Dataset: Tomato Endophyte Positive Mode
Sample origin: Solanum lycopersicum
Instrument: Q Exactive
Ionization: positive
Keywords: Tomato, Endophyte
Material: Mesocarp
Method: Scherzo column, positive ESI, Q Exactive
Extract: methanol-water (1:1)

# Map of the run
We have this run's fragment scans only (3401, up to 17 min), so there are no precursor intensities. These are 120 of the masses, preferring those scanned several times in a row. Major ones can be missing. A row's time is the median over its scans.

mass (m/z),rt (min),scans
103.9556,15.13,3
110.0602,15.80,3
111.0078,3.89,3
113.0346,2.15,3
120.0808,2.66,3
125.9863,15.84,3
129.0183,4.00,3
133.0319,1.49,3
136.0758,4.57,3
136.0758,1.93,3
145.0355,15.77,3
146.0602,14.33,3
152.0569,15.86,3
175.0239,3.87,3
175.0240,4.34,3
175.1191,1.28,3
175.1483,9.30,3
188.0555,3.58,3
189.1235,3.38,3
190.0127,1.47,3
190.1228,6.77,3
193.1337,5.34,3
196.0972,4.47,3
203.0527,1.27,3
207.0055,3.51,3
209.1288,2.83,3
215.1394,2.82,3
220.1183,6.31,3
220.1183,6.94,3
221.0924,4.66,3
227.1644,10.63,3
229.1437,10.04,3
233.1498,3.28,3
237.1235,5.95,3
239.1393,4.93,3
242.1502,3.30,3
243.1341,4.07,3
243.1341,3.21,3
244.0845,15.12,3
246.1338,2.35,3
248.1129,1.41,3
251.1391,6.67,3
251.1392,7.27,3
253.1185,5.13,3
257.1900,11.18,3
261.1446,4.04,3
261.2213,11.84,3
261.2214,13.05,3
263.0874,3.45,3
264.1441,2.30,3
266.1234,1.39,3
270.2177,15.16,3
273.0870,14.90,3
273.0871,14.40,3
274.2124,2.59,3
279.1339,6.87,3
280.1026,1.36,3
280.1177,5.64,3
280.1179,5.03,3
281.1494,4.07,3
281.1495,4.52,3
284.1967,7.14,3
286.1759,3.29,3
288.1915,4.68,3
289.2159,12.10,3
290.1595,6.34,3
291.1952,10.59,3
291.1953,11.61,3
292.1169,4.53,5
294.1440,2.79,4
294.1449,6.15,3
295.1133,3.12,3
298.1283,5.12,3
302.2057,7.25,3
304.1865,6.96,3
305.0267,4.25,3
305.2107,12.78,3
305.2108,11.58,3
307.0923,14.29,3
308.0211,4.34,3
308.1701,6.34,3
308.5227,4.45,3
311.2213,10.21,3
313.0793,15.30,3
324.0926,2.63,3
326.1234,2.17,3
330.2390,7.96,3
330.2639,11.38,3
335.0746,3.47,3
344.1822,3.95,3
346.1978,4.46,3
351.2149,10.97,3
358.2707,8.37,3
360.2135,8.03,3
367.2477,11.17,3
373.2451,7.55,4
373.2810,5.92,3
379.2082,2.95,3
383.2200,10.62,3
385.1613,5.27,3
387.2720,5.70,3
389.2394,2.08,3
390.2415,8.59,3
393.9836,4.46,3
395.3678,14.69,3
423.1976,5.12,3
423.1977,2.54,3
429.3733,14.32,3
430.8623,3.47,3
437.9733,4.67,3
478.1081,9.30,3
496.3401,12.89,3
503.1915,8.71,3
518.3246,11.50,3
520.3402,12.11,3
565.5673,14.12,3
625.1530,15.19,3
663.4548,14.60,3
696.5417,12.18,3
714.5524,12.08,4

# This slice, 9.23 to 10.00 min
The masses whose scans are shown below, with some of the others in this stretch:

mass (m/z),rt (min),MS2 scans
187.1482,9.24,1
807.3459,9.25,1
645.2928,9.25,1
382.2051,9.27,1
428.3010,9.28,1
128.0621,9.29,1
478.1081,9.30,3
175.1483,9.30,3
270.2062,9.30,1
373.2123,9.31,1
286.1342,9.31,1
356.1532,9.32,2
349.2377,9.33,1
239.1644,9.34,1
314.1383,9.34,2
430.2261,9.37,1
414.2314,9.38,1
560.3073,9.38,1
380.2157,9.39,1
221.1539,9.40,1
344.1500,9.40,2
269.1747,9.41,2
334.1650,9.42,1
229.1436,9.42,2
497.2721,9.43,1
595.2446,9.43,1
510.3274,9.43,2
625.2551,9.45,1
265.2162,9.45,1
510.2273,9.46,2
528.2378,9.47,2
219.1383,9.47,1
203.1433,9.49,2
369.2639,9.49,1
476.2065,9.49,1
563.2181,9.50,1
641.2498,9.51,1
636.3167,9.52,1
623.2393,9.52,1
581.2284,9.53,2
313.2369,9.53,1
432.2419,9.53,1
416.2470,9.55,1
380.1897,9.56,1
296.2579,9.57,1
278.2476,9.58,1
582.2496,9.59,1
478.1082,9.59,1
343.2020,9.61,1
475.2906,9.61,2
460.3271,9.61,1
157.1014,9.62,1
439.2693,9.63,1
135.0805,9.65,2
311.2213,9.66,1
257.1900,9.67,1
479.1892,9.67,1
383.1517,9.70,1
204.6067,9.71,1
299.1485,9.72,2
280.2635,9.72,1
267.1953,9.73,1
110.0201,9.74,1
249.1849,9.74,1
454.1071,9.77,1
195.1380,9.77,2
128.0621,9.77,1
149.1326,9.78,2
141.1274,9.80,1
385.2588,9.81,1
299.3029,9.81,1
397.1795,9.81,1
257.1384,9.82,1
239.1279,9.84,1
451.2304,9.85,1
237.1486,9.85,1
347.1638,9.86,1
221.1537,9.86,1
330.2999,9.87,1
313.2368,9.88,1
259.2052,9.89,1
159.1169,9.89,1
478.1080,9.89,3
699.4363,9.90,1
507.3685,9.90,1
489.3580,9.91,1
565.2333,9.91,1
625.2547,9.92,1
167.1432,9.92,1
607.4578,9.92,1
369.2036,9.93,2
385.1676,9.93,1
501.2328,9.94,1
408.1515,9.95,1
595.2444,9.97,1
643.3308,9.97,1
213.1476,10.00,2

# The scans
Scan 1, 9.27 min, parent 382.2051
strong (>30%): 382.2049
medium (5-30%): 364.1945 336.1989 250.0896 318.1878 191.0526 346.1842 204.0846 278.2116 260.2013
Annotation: Tentative composition C20H32NO4S+.
Fragment ions:
  191.0526: C11H11OS+ (loss of C9H21NO3)
  204.0846: C12H14NS+ (loss of C8H18O4)
  250.0896: C13H16NO2S+ (loss of C7H16O2)
  260.2013: C17H26NO+ (loss of C3H6O3S)
  278.2116: C17H28NO2+ (loss of C3H4O2S)
  318.1878: C19H28NOS+ (loss of CH2O2 + H2O)
  336.1989: C19H30NO2S+ (loss of CH2O2)
  346.1842: C20H28NO2S+ (loss of 2 H2O)
  364.1945: C20H30NO3S+ (loss of H2O)
  382.2049: precursor

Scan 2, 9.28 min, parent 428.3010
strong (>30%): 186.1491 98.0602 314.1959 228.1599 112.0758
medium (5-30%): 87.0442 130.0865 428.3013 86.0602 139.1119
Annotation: Tentative composition C23H42NO6+.
Fragment ions:
  86.0602: C4H8NO+
  87.0442: C4H7O2+
  98.0602: C5H8NO+
  112.0758: C6H10NO+
  130.0865: C6H12NO2+
  139.1119: C9H15O+
  186.1491: C10H20NO2+
  228.1599: C12H22NO3+
  314.1959: C16H28NO5+ (loss of C7H14O)
  428.3013: precursor

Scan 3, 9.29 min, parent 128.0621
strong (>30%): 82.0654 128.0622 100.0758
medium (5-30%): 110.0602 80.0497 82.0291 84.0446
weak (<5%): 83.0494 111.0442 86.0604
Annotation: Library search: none. No confident formula.

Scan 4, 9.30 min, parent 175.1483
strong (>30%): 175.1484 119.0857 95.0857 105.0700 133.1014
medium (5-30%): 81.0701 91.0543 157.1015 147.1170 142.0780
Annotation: Composition C13H19+; not identified further.
Fragment ions:
  81.0701: C6H9+ (loss of C7H10)
  91.0543: C7H7+ (loss of C6H12)
  95.0857: C7H11+ (loss of C6H8)
  105.0700: C8H9+ (loss of C5H10)
  119.0857: C9H11+ (loss of C4H8)
  133.1014: C10H13+ (loss of C3H6)
  147.1170: C11H15+ (loss of C2H4)
  175.1484: precursor
Structure candidates for C13H20O [M+H-H2O]+, most likely first:
  2,5,5-trimethyl-1,3,6,7-tetrahydronaphthalen-2-ol, CC1(O)CC=C2C(=CCCC2(C)C)C1 (12%)
  CC1=CC2=CC(O)CC(C)(C)C2CC1 (in silico) (3%)
  something else (85%)

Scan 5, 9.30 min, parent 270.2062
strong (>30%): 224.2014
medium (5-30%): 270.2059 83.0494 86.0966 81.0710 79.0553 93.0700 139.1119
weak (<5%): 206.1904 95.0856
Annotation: Ion C15H28NO3+, likely [M+H]+ of C15H27NO3; structure open. Class: Carboxylic acids and derivatives.
Fragment ions:
  79.0553: C6H7+ (loss of C9H21NO3)
  83.0494: C5H7O+ (loss of C10H21NO2)
  86.0966: C5H12N+ (loss of C10H16O3)
  93.0700: C7H9+ (loss of C8H19NO3)
  95.0856: C7H11+ (loss of C8H17NO3)
  139.1119: C9H15O+ (loss of C6H13NO2)
  206.1904: C14H24N+ (loss of CH2O2 + H2O)
  224.2014: C14H26NO+ (loss of CH2O2)
  270.2059: precursor

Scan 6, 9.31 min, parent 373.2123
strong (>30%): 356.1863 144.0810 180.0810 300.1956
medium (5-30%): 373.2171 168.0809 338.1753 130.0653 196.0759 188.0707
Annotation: Ion C21H29N2O4+, likely [M+H]+ of C21H28N2O4; structure open.
Fragment ions:
  130.0653: C9H8N+
  144.0810: C10H10N+
  168.0809: C12H10N+
  180.0810: C13H10N+ (loss of C8H19NO4)
  188.0707: C11H10NO2+ (loss of C10H19NO2)
  196.0759: C13H10NO+ (loss of C8H19NO3)
  300.1956: C19H26NO2+ (loss of C2H3NO2)
  338.1753: C21H24NO3+ (loss of H2O + NH3)
  356.1863: C21H26NO4+ (loss of NH3)
  373.2171: precursor
Structure candidates for C21H28N2O4 [M+H]+, most likely first:
  COC(=O)CCCCCCCC1NC(C(=O)O)Cc2c1[nH]c1ccccc21 (in silico) (20%)
  something else (80%)

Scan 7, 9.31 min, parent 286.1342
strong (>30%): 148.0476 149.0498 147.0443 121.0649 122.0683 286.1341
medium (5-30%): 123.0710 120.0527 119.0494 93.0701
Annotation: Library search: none. No confident formula. By mass alone: 93.0701 C7H9+.

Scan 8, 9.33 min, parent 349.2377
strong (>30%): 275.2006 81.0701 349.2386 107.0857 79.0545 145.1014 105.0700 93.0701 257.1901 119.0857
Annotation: Composition C21H33O4+; not identified further.
Fragment ions:
  79.0545: C6H7+
  81.0701: C6H9+
  93.0701: C7H9+
  105.0700: C8H9+
  107.0857: C8H11+
  119.0857: C9H11+
  145.1014: C11H13+
  257.1901: C18H25O+ (loss of C3H8O3)
  275.2006: C18H27O2+ (loss of C3H6O2)
  349.2386: precursor
Structure candidates for C21H34O5 [M+H-H2O]+, most likely first:
  CCC=CCC1C(=O)C=CC1CCCCCCCC(=O)OCC(O)CO (38%)
  something else (62%)

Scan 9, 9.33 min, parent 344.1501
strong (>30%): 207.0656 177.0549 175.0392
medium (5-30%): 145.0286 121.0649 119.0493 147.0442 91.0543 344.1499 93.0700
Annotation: Composition C19H22NO5+; not identified further. Class: Cinnamic acids and derivatives.
Fragment ions:
  91.0543: C7H7+
  93.0700: C7H9+
  119.0493: C8H7O+
  121.0649: C8H9O+
  145.0286: C9H5O2+ (loss of C10H17NO3)
  147.0442: C9H7O2+ (loss of C10H15NO3)
  175.0392: C10H7O3+ (loss of C9H15NO2)
  177.0549: C10H9O3+ (loss of C9H13NO2)
  207.0656: C11H11O4+ (loss of C8H11NO)
  344.1499: precursor

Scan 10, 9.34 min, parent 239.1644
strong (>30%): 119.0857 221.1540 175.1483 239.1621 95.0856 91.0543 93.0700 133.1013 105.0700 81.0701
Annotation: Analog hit: 5-hydroxyculmorin | CC1(C)C(O)CCC2(C)C3C(O)CC2(C)C(O)C31 | [M+H-H2O]+ | delta +1.9793 | +O -CH2. 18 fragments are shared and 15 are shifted. That gives C14H23O3+. The link is tentative.
Fragment ions:
  81.0701: C6H9+ (loss of C8H14O3)
  91.0543: C7H7+ (loss of C7H16O3)
  93.0700: C7H9+ (loss of C7H14O3)
  95.0856: C7H11+ (loss of C7H12O3)
  105.0700: C8H9+ (loss of C6H14O3)
  119.0857: C9H11+ (loss of C5H12O3)
  133.1013: C10H13+ (loss of C4H10O3)
  175.1483: C13H19+ (loss of CH2O2 + H2O)
  221.1540: C14H21O2+ (loss of H2O)
  239.1621: precursor

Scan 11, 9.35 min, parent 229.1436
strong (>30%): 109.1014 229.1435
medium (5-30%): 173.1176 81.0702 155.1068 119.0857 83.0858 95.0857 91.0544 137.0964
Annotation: Ion C12H21O4+, likely [M+H]+ of C12H20O4; structure open.
Fragment ions:
  81.0702: C6H9+ (loss of C6H12O4)
  83.0858: C6H11+ (loss of C6H10O4)
  91.0544: C7H7+
  95.0857: C7H11+ (loss of C5H10O4)
  109.1014: C8H13+ (loss of C4H8O4)
  119.0857: C9H11+
  137.0964: C9H13O+ (loss of C3H8O3)
  155.1068: C9H15O2+ (loss of C3H6O2)
  173.1176: C9H17O3+ (loss of C3H4O)
  229.1435: precursor

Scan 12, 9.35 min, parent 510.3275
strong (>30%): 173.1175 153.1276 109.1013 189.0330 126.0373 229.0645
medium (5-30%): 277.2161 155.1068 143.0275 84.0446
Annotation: Composition C24H48NO10+; not identified further.
Fragment ions:
  109.1013: C8H13+
  153.1276: C10H17O+
  155.1068: C9H15O2+
  173.1175: C9H17O3+
  277.2161: C18H29O2+

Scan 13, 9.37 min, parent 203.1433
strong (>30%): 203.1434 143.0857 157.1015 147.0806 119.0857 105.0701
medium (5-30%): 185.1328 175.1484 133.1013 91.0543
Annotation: Composition C14H19O+; not identified further.
Fragment ions:
  91.0543: C7H7+ (loss of C7H12O)
  105.0701: C8H9+ (loss of C6H10O)
  119.0857: C9H11+ (loss of C5H8O)
  133.1013: C10H13+ (loss of C4H6O)
  143.0857: C11H11+ (loss of C3H8O)
  147.0806: C10H11O+ (loss of C4H8)
  157.1015: C12H13+ (loss of C2H6O)
  175.1484: C13H19+ (loss of CO)
  185.1328: C14H17+ (loss of H2O)
  203.1434: precursor

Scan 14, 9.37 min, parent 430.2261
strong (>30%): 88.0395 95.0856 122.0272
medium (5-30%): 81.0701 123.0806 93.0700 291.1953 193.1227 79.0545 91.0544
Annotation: Ion C21H36NO6S+, likely [M+H]+ of C21H35NO6S; structure open.
Fragment ions:
  79.0545: C6H7+
  81.0701: C6H9+
  88.0395: C3H6NO2+
  91.0544: C7H7+
  93.0700: C7H9+
  95.0856: C7H11+
  122.0272: C3H8NO2S+
  123.0806: C8H11O+
  193.1227: C12H17O2+
  291.1953: C18H27O3+ (loss of C3H9NO3S)

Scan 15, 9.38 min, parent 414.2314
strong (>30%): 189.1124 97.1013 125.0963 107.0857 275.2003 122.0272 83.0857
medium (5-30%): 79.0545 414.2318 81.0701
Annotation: Ion C21H36NO5S+, likely [M+H]+ of C21H35NO5S; structure open.
Fragment ions:
  79.0545: C6H7+
  81.0701: C6H9+
  83.0857: C6H11+
  97.1013: C7H13+
  107.0857: C8H11+
  122.0272: C3H8NO2S+
  125.0963: C8H13O+
  189.1124: C9H17O4+
  275.2003: C18H27O2+ (loss of C3H9NO3S)
  414.2318: precursor
Structure candidates for C21H35NO5S [M+H]+, most likely first:
  CCC=CCC=CC(CC(=O)CCCCCCCC(=O)O)SCC(N)C(=O)O (in silico) (17%)
  something else (83%)

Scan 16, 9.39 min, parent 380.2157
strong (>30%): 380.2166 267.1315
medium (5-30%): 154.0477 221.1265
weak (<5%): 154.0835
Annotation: Ion C17H31N3NaO5+, likely [M+Na]+ of C17H31N3O5; structure open.
Fragment ions:
  154.0477: C5H9NNaO3+
  154.0835: C6H13NNaO2+
  221.1265: C10H18N2NaO2+ (loss of C7H13NO3)
  267.1315: C11H20N2NaO4+ (loss of C6H11NO)
  380.2166: precursor

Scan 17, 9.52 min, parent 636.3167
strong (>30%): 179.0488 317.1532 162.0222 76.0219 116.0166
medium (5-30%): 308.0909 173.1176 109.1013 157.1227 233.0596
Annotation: Ion C28H50N3O11S+, likely [M+H]+ of C28H49N3O11S; structure open. Class: Carboxylic acids and derivatives.
Fragment ions:
  76.0219: C2H6NS+
  109.1013: C8H13+
  116.0166: C4H6NOS+
  157.1227: C9H17O2+
  162.0222: C5H8NO3S+
  173.1176: C9H17O3+

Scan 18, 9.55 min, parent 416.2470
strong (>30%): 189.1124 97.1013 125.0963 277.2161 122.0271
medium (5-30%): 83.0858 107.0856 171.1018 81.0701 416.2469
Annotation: Ion C21H38NO5S+, likely [M+H]+ of C21H37NO5S; structure open.
Fragment ions:
  81.0701: C6H9+
  83.0858: C6H11+
  97.1013: C7H13+
  107.0856: C8H11+
  122.0271: C3H8NO2S+
  125.0963: C8H13O+
  171.1018: C9H15O3+
  189.1124: C9H17O4+
  277.2161: C18H29O2+ (loss of C3H9NO3S)
  416.2469: precursor
Structure candidates for C21H37NO5S [M+H]+, most likely first:
  CCCCCC=CC(CC(=O)CCCCCCCC(=O)O)SCC(N)C(=O)O (in silico) (15%)
  something else (85%)

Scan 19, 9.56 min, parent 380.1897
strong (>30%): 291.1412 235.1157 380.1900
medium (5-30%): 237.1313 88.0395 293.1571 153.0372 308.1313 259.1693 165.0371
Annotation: Ion C20H30NO4S+, likely [M+H]+ of C20H29NO4S; structure open.
Fragment ions:
  88.0395: C3H6NO2+
  153.0372: C8H9OS+
  165.0371: C9H9OS+
  235.1157: C14H19OS+ (loss of C6H11NO3)
  237.1313: C14H21OS+ (loss of C6H9NO3)
  259.1693: C17H23O2+ (loss of C3H7NO2S)
  291.1412: C17H23O2S+ (loss of C3H7NO2)
  293.1571: C17H25O2S+ (loss of C3H5NO2)
  308.1313: C16H22NO3S+ (loss of C4H8O)
  380.1900: precursor

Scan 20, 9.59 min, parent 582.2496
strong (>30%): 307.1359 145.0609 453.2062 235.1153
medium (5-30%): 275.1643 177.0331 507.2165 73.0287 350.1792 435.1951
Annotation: Tentative composition C27H40N3O9S+. Another ion of the same compound would help confirm this.
Fragment ions:
  73.0287: C3H5O2+
  145.0609: C5H9N2O3+
  235.1153: C14H19OS+
  275.1643: C17H23O3+
  307.1359: C17H23O3S+
  350.1792: C19H28NO3S+
  435.1951: C22H31N2O5S+ (loss of C5H9NO4)
  453.2062: C22H33N2O6S+ (loss of C5H7NO3)
  507.2165: C25H35N2O7S+ (loss of C2H5NO2)

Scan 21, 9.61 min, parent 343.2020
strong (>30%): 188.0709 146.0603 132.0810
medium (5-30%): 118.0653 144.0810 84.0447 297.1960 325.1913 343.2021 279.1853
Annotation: Level 3: related to the [M+H]+ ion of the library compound, CCC=CCCCNC(Cc1c[nH]c2ccccc12)C(=O)O, with +C2H2O (+42.0106 Da). (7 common, 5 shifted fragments) Likely C20H26N2O3, observed as [M+H]+. The formula is firmer than the structure.
Fragment ions:
  118.0653: C8H8N+
  132.0810: C9H10N+
  144.0810: C10H10N+ (loss of C10H17NO3)
  146.0603: C9H8NO+ (loss of C11H19NO2)
  188.0709: C11H10NO2+ (loss of C9H17NO)
  297.1960: C19H25N2O+ (loss of CH2O2)
  343.2021: precursor

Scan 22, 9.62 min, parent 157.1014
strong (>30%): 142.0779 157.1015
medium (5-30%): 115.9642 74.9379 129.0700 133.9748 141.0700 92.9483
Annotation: Tentative composition C12H13+.
Fragment ions:
  129.0700: C10H9+ (loss of C2H4)
  141.0700: C11H9+ (loss of CH4)
  142.0779: C11H10+•
  157.1015: precursor

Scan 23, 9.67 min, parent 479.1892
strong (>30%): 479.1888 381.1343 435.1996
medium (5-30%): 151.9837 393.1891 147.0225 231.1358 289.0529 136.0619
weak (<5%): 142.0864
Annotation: Composition C22H32NaO10+; not identified further. This scan alone may not settle the call.

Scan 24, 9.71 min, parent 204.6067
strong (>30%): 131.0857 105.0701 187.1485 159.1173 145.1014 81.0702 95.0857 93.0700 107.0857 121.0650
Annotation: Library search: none. No confident formula.

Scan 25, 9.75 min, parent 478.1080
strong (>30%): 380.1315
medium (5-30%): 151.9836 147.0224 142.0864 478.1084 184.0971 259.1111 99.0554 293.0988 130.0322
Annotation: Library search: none. No confident formula. Mass differences fit H3PO4 to 380.1315. By mass alone: 142.0864 C7H12NO2+, 99.0554 C4H7N2O+.

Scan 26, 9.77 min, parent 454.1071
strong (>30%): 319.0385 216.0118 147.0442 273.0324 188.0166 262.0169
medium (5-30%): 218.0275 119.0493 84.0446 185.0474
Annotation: Tentative composition C22H20N3O6S+.
Fragment ions:
  84.0446: C4H6NO+
  119.0493: C8H7O+
  147.0442: C9H7O2+
  188.0166: C10H6NOS+
  216.0118: C11H6NO2S+
  218.0275: C11H8NO2S+
  262.0169: C12H8NO4S+ (loss of C10H12N2O2)
  319.0385: C14H11N2O5S+ (loss of C8H9NO)

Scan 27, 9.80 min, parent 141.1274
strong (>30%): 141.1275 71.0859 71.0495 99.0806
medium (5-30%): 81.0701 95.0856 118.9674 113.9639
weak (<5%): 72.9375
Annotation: Composition C9H17O+; not identified further.
Fragment ions:
  71.0495: C4H7O+ (loss of C5H10)
  71.0859: C5H11+ (loss of C4H6O)
  81.0701: C6H9+ (loss of C3H8O)
  95.0856: C7H11+ (loss of C2H6O)
  99.0806: C6H11O+ (loss of C3H6)
  141.1275: precursor

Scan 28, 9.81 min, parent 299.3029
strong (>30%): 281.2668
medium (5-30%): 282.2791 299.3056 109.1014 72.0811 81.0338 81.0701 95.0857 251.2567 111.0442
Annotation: Ion C18H39N2O+, likely [M+H]+ of C18H38N2O; structure open.

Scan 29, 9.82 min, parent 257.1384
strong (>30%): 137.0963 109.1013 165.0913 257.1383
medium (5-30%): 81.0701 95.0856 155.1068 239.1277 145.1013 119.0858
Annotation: Composition C13H21O5+; not identified further.
Fragment ions:
  81.0701: C6H9+ (loss of C7H12O5)
  95.0856: C7H11+ (loss of C6H10O5)
  109.1013: C8H13+ (loss of C5H8O5)
  119.0858: C9H11+ (loss of C4H10O5)
  137.0963: C9H13O+ (loss of C4H8O4)
  145.1013: C11H13+
  155.1068: C9H15O2+ (loss of C4H6O3)
  165.0913: C10H13O2+ (loss of C3H8O3)
  239.1277: C13H19O4+ (loss of H2O)
  257.1383: precursor

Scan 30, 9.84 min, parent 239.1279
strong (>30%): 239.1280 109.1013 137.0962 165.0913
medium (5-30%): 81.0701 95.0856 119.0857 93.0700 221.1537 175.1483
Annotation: Composition C13H19O4+; not identified further.
Fragment ions:
  81.0701: C6H9+ (loss of C7H10O4)
  93.0700: C7H9+ (loss of C6H10O4)
  95.0856: C7H11+ (loss of C6H8O4)
  109.1013: C8H13+ (loss of C5H6O4)
  119.0857: C9H11+ (loss of C4H8O4)
  137.0962: C9H13O+ (loss of C4H6O3)
  165.0913: C10H13O2+ (loss of C3H6O2)
  239.1280: precursor

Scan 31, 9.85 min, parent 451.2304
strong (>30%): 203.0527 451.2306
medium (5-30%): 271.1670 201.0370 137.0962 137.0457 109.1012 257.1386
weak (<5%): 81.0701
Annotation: Ion C22H36NaO8+, likely [M+Na]+ of C22H36O8; structure open.
Fragment ions:
  81.0701: C6H9+
  109.1012: C8H13+
  137.0962: C9H13O+
  201.0370: C6H10NaO6+
  203.0527: C6H12NaO6+
  257.1386: C13H21O5+ (loss of C9H15NaO3)
  271.1670: C16H24NaO2+ (loss of C6H12O6)
  451.2306: precursor

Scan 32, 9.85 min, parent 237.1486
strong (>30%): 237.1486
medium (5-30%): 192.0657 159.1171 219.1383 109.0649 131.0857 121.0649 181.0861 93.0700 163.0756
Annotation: Composition C14H21O3+; not identified further.
Fragment ions:
  93.0700: C7H9+ (loss of C7H12O3)
  109.0649: C7H9O+ (loss of C7H12O2)
  121.0649: C8H9O+ (loss of C6H12O2)
  131.0857: C10H11+ (loss of C4H10O3)
  159.1171: C12H15+ (loss of C2H6O3)
  163.0756: C10H11O2+ (loss of C4H10O)
  181.0861: C10H13O3+ (loss of C4H8)
  219.1383: C14H19O2+ (loss of H2O)
  237.1486: precursor

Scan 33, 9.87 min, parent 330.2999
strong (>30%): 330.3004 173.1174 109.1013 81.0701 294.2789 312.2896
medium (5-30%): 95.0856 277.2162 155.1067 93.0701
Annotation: Tentative composition C19H40NO3+.
Fragment ions:
  81.0701: C6H9+
  93.0701: C7H9+
  95.0856: C7H11+
  109.1013: C8H13+
  155.1067: C9H15O2+
  173.1174: C9H17O3+ (loss of C10H23N)
  294.2789: C19H36NO+ (loss of 2 H2O)
  312.2896: C19H38NO2+ (loss of H2O)
  330.3004: precursor

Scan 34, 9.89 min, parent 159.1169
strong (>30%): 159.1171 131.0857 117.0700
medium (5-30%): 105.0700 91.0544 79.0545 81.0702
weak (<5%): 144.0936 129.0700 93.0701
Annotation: Composition C12H15+; not identified further.
Fragment ions:
  79.0545: C6H7+ (loss of C6H8)
  81.0702: C6H9+ (loss of C6H6)
  91.0544: C7H7+ (loss of C5H8)
  93.0701: C7H9+ (loss of C5H6)
  105.0700: C8H9+ (loss of C4H6)
  117.0700: C9H9+ (loss of C3H6)
  129.0700: C10H9+ (loss of C2H6)
  131.0857: C10H11+ (loss of C2H4)
  159.1171: precursor

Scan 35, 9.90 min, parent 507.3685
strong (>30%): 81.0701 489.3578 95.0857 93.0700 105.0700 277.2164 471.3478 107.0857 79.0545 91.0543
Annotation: Composition C30H51O6+; not identified further.
Fragment ions:
  79.0545: C6H7+
  81.0701: C6H9+
  91.0543: C7H7+
  93.0700: C7H9+
  95.0857: C7H11+
  105.0700: C8H9+
  107.0857: C8H11+
  277.2164: C18H29O2+
  471.3478: C30H47O4+ (loss of 2 H2O)
  489.3578: C30H49O5+ (loss of H2O)

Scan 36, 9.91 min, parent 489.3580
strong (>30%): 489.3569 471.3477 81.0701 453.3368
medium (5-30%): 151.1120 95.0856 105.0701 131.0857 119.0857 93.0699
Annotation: Composition C30H49O5+; not identified further.
Fragment ions:
  81.0701: C6H9+
  93.0699: C7H9+
  95.0856: C7H11+
  105.0701: C8H9+
  119.0857: C9H11+
  131.0857: C10H11+
  151.1120: C10H15O+
  453.3368: C30H45O3+ (loss of 2 H2O)
  471.3477: C30H47O4+ (loss of H2O)
  489.3569: precursor

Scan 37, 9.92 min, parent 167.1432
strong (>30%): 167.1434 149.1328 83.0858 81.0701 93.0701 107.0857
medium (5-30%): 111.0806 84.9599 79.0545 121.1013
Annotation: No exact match. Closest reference: 10-Hydroxydecanoic acid, O=C(O)CCCCCCCCCO ([M+H-2H2O]+ 153.1274), shifted by +14.0157 (+CH2). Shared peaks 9, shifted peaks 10. That gives C11H19O+. Probably one more CH2 (methylated form or homolog); the site is not known. The formula is firmer than the structure.
Fragment ions:
  79.0545: C6H7+ (loss of C5H12O)
  81.0701: C6H9+ (loss of C5H10O)
  83.0858: C6H11+ (loss of C5H8O)
  93.0701: C7H9+ (loss of C4H10O)
  107.0857: C8H11+ (loss of C3H8O)
  111.0806: C7H11O+ (loss of C4H8)
  121.1013: C9H13+ (loss of C2H6O)
  149.1328: C11H17+ (loss of H2O)
  167.1434: precursor

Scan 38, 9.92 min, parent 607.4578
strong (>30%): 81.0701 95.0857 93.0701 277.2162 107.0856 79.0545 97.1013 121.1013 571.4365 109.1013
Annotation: Formula C36H62O7 ([M+H]+), rings plus double bonds: 6. No structure assigned.
Fragment ions:
  79.0545: C6H7+
  81.0701: C6H9+
  93.0701: C7H9+
  95.0857: C7H11+
  97.1013: C7H13+
  107.0856: C8H11+
  109.1013: C8H13+
  121.1013: C9H13+
  277.2162: C18H29O2+
  571.4365: C36H59O5+ (loss of 2 H2O)

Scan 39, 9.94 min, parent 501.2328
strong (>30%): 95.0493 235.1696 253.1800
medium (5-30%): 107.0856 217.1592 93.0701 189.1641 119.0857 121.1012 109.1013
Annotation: Ion C24H37O11+, likely [M+H]+ of C24H36O11; structure open.
Fragment ions:
  93.0701: C7H9+
  95.0493: C6H7O+
  107.0856: C8H11+
  109.1013: C8H13+
  119.0857: C9H11+
  121.1012: C9H13+
  189.1641: C14H21+
  217.1592: C15H21O+
  235.1696: C15H23O2+
  253.1800: C15H25O3+

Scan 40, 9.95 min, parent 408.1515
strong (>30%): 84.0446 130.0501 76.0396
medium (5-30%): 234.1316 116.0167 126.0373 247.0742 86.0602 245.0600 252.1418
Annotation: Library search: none. No confident formula. Mass differences fit C12H20O10 to 84.0446. By mass alone: 130.0501 C5H8NO3+, 86.0602 C4H8NO+, 84.0446 C4H6NO+, 76.0396 C2H6NO2+.

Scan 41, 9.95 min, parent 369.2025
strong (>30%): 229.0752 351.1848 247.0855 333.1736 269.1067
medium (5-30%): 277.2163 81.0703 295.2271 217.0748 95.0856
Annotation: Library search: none. No confident formula. By mass alone: 95.0856 C7H11+, 81.0703 C6H9+.

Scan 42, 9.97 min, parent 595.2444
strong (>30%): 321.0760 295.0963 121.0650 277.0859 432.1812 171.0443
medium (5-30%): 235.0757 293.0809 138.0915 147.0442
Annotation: Ion C35H35N2O7+, likely [M+H]+ of C35H34N2O7; structure open. Class: 2-arylbenzofuran flavonoids.
Fragment ions:
  121.0650: C8H9O+
  138.0915: C8H12NO+
  147.0442: C9H7O2+
  171.0443: C11H7O2+
  235.0757: C16H11O2+
  277.0859: C18H13O3+
  293.0809: C18H13O4+
  295.0963: C18H15O4+
  321.0760: C19H13O5+
  432.1812: C26H26NO5+ (loss of C9H9NO2)
Structure candidates for C35H34N2O7 [M+H]+, most likely first:
  COc1cc(C2Oc3ccc(C=CC(=O)NCCc4ccc(O)cc4)cc3C2C(=O)NCCc2ccc(O)cc2)ccc1O (48%)
  something else (52%)

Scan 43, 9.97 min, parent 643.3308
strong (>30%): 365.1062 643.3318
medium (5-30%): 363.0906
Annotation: Ion C30H52NaO13+, likely [M+Na]+ of C30H52O13; structure open.
Fragment ions:
  363.0906: C12H20NaO11+
  365.1062: C12H22NaO11+
  643.3318: precursor

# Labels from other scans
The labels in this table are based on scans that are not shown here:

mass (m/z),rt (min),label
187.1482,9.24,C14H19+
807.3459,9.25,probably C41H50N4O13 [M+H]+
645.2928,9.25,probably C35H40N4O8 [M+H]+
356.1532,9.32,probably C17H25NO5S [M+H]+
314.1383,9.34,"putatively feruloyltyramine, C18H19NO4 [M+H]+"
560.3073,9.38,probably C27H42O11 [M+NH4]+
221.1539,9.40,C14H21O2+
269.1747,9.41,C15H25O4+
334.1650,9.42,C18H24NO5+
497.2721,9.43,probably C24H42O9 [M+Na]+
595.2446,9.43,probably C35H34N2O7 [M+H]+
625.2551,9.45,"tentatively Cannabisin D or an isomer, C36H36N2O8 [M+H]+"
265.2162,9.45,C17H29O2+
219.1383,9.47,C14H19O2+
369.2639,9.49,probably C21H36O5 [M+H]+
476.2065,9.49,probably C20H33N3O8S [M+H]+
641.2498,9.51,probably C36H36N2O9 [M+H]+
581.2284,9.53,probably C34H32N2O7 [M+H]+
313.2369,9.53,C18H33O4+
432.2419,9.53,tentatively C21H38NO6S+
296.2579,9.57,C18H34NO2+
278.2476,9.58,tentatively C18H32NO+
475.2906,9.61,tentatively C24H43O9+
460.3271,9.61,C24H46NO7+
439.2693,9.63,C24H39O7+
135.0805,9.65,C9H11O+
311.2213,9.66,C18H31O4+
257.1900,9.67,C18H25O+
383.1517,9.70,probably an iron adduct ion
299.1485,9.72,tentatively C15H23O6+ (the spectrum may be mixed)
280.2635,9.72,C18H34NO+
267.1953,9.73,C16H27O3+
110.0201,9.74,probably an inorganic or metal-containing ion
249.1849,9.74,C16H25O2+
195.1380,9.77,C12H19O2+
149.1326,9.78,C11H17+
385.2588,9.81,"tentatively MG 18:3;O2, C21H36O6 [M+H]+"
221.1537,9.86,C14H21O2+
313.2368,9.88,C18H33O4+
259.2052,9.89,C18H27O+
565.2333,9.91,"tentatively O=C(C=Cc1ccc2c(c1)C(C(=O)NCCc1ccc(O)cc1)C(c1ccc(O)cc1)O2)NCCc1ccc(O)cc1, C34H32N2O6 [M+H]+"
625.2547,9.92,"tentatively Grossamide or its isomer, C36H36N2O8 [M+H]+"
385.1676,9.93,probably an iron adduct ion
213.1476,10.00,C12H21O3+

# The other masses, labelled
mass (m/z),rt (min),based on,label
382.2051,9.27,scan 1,tentatively C20H32NO4S+
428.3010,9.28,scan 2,tentatively C23H42NO6+
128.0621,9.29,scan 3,unknown
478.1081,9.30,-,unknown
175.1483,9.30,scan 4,C13H19+
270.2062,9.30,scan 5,probably C15H27NO3 [M+H]+
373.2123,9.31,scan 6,probably C21H28N2O4 [M+H]+
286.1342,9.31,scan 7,unknown
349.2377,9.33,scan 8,C21H33O4+
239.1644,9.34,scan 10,C14H23O3+
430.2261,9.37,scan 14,probably C21H35NO6S [M+H]+
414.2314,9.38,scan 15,probably C21H35NO5S [M+H]+
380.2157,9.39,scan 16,probably C17H31N3O5 [M+Na]+
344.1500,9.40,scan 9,C19H22NO5+
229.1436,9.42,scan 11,probably C12H20O4 [M+H]+
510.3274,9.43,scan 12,C24H48NO10+
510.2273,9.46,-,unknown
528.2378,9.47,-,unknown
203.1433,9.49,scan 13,C14H19O+
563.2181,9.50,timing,probably [M+H-H2O]+ of the molecule that gives 581.2284 (C34H32N2O7)
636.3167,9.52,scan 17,probably C28H49N3O11S [M+H]+
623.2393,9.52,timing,probably [M+H-H2O]+ of the molecule that gives 641.2498 (C36H36N2O9)
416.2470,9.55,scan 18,probably C21H37NO5S [M+H]+
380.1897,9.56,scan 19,probably C20H29NO4S [M+H]+
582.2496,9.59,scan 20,tentatively C27H40N3O9S+
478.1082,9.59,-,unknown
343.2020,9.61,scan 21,probably C20H26N2O3 [M+H]+
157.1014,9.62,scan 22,tentatively C12H13+
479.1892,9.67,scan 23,probably C22H32NaO10+
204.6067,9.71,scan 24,unknown
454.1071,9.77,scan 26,tentatively C22H20N3O6S+
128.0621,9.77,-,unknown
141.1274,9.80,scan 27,C9H17O+
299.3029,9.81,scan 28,probably C18H38N2O [M+H]+
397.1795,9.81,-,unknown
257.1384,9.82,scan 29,C13H21O5+
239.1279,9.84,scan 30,C13H19O4+
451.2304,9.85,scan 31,probably C22H36O8 [M+Na]+
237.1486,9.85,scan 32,C14H21O3+
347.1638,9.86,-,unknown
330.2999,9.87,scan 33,tentatively C19H40NO3+
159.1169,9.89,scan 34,C12H15+
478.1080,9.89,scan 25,unknown
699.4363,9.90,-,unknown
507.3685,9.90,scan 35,C30H51O6+
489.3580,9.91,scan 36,C30H49O5+
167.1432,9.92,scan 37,C11H19O+
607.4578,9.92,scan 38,probably C36H62O7 [M+H]+
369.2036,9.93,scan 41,unknown
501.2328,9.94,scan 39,probably C24H36O11 [M+H]+
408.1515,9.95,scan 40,unknown
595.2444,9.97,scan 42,probably C35H34N2O7 [M+H]+
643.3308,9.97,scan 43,probably C30H52O13 [M+Na]+

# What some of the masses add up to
- At 9.51 min, 2 masses probably come from one molecule, C36H36N2O9: 641.2498 [M+H]+ and 623.2393 [M+H-H2O]+.
- At 9.53 min, 2 masses probably come from one molecule, C34H32N2O7: 581.2284 [M+H]+ and 563.2181 [M+H-H2O]+.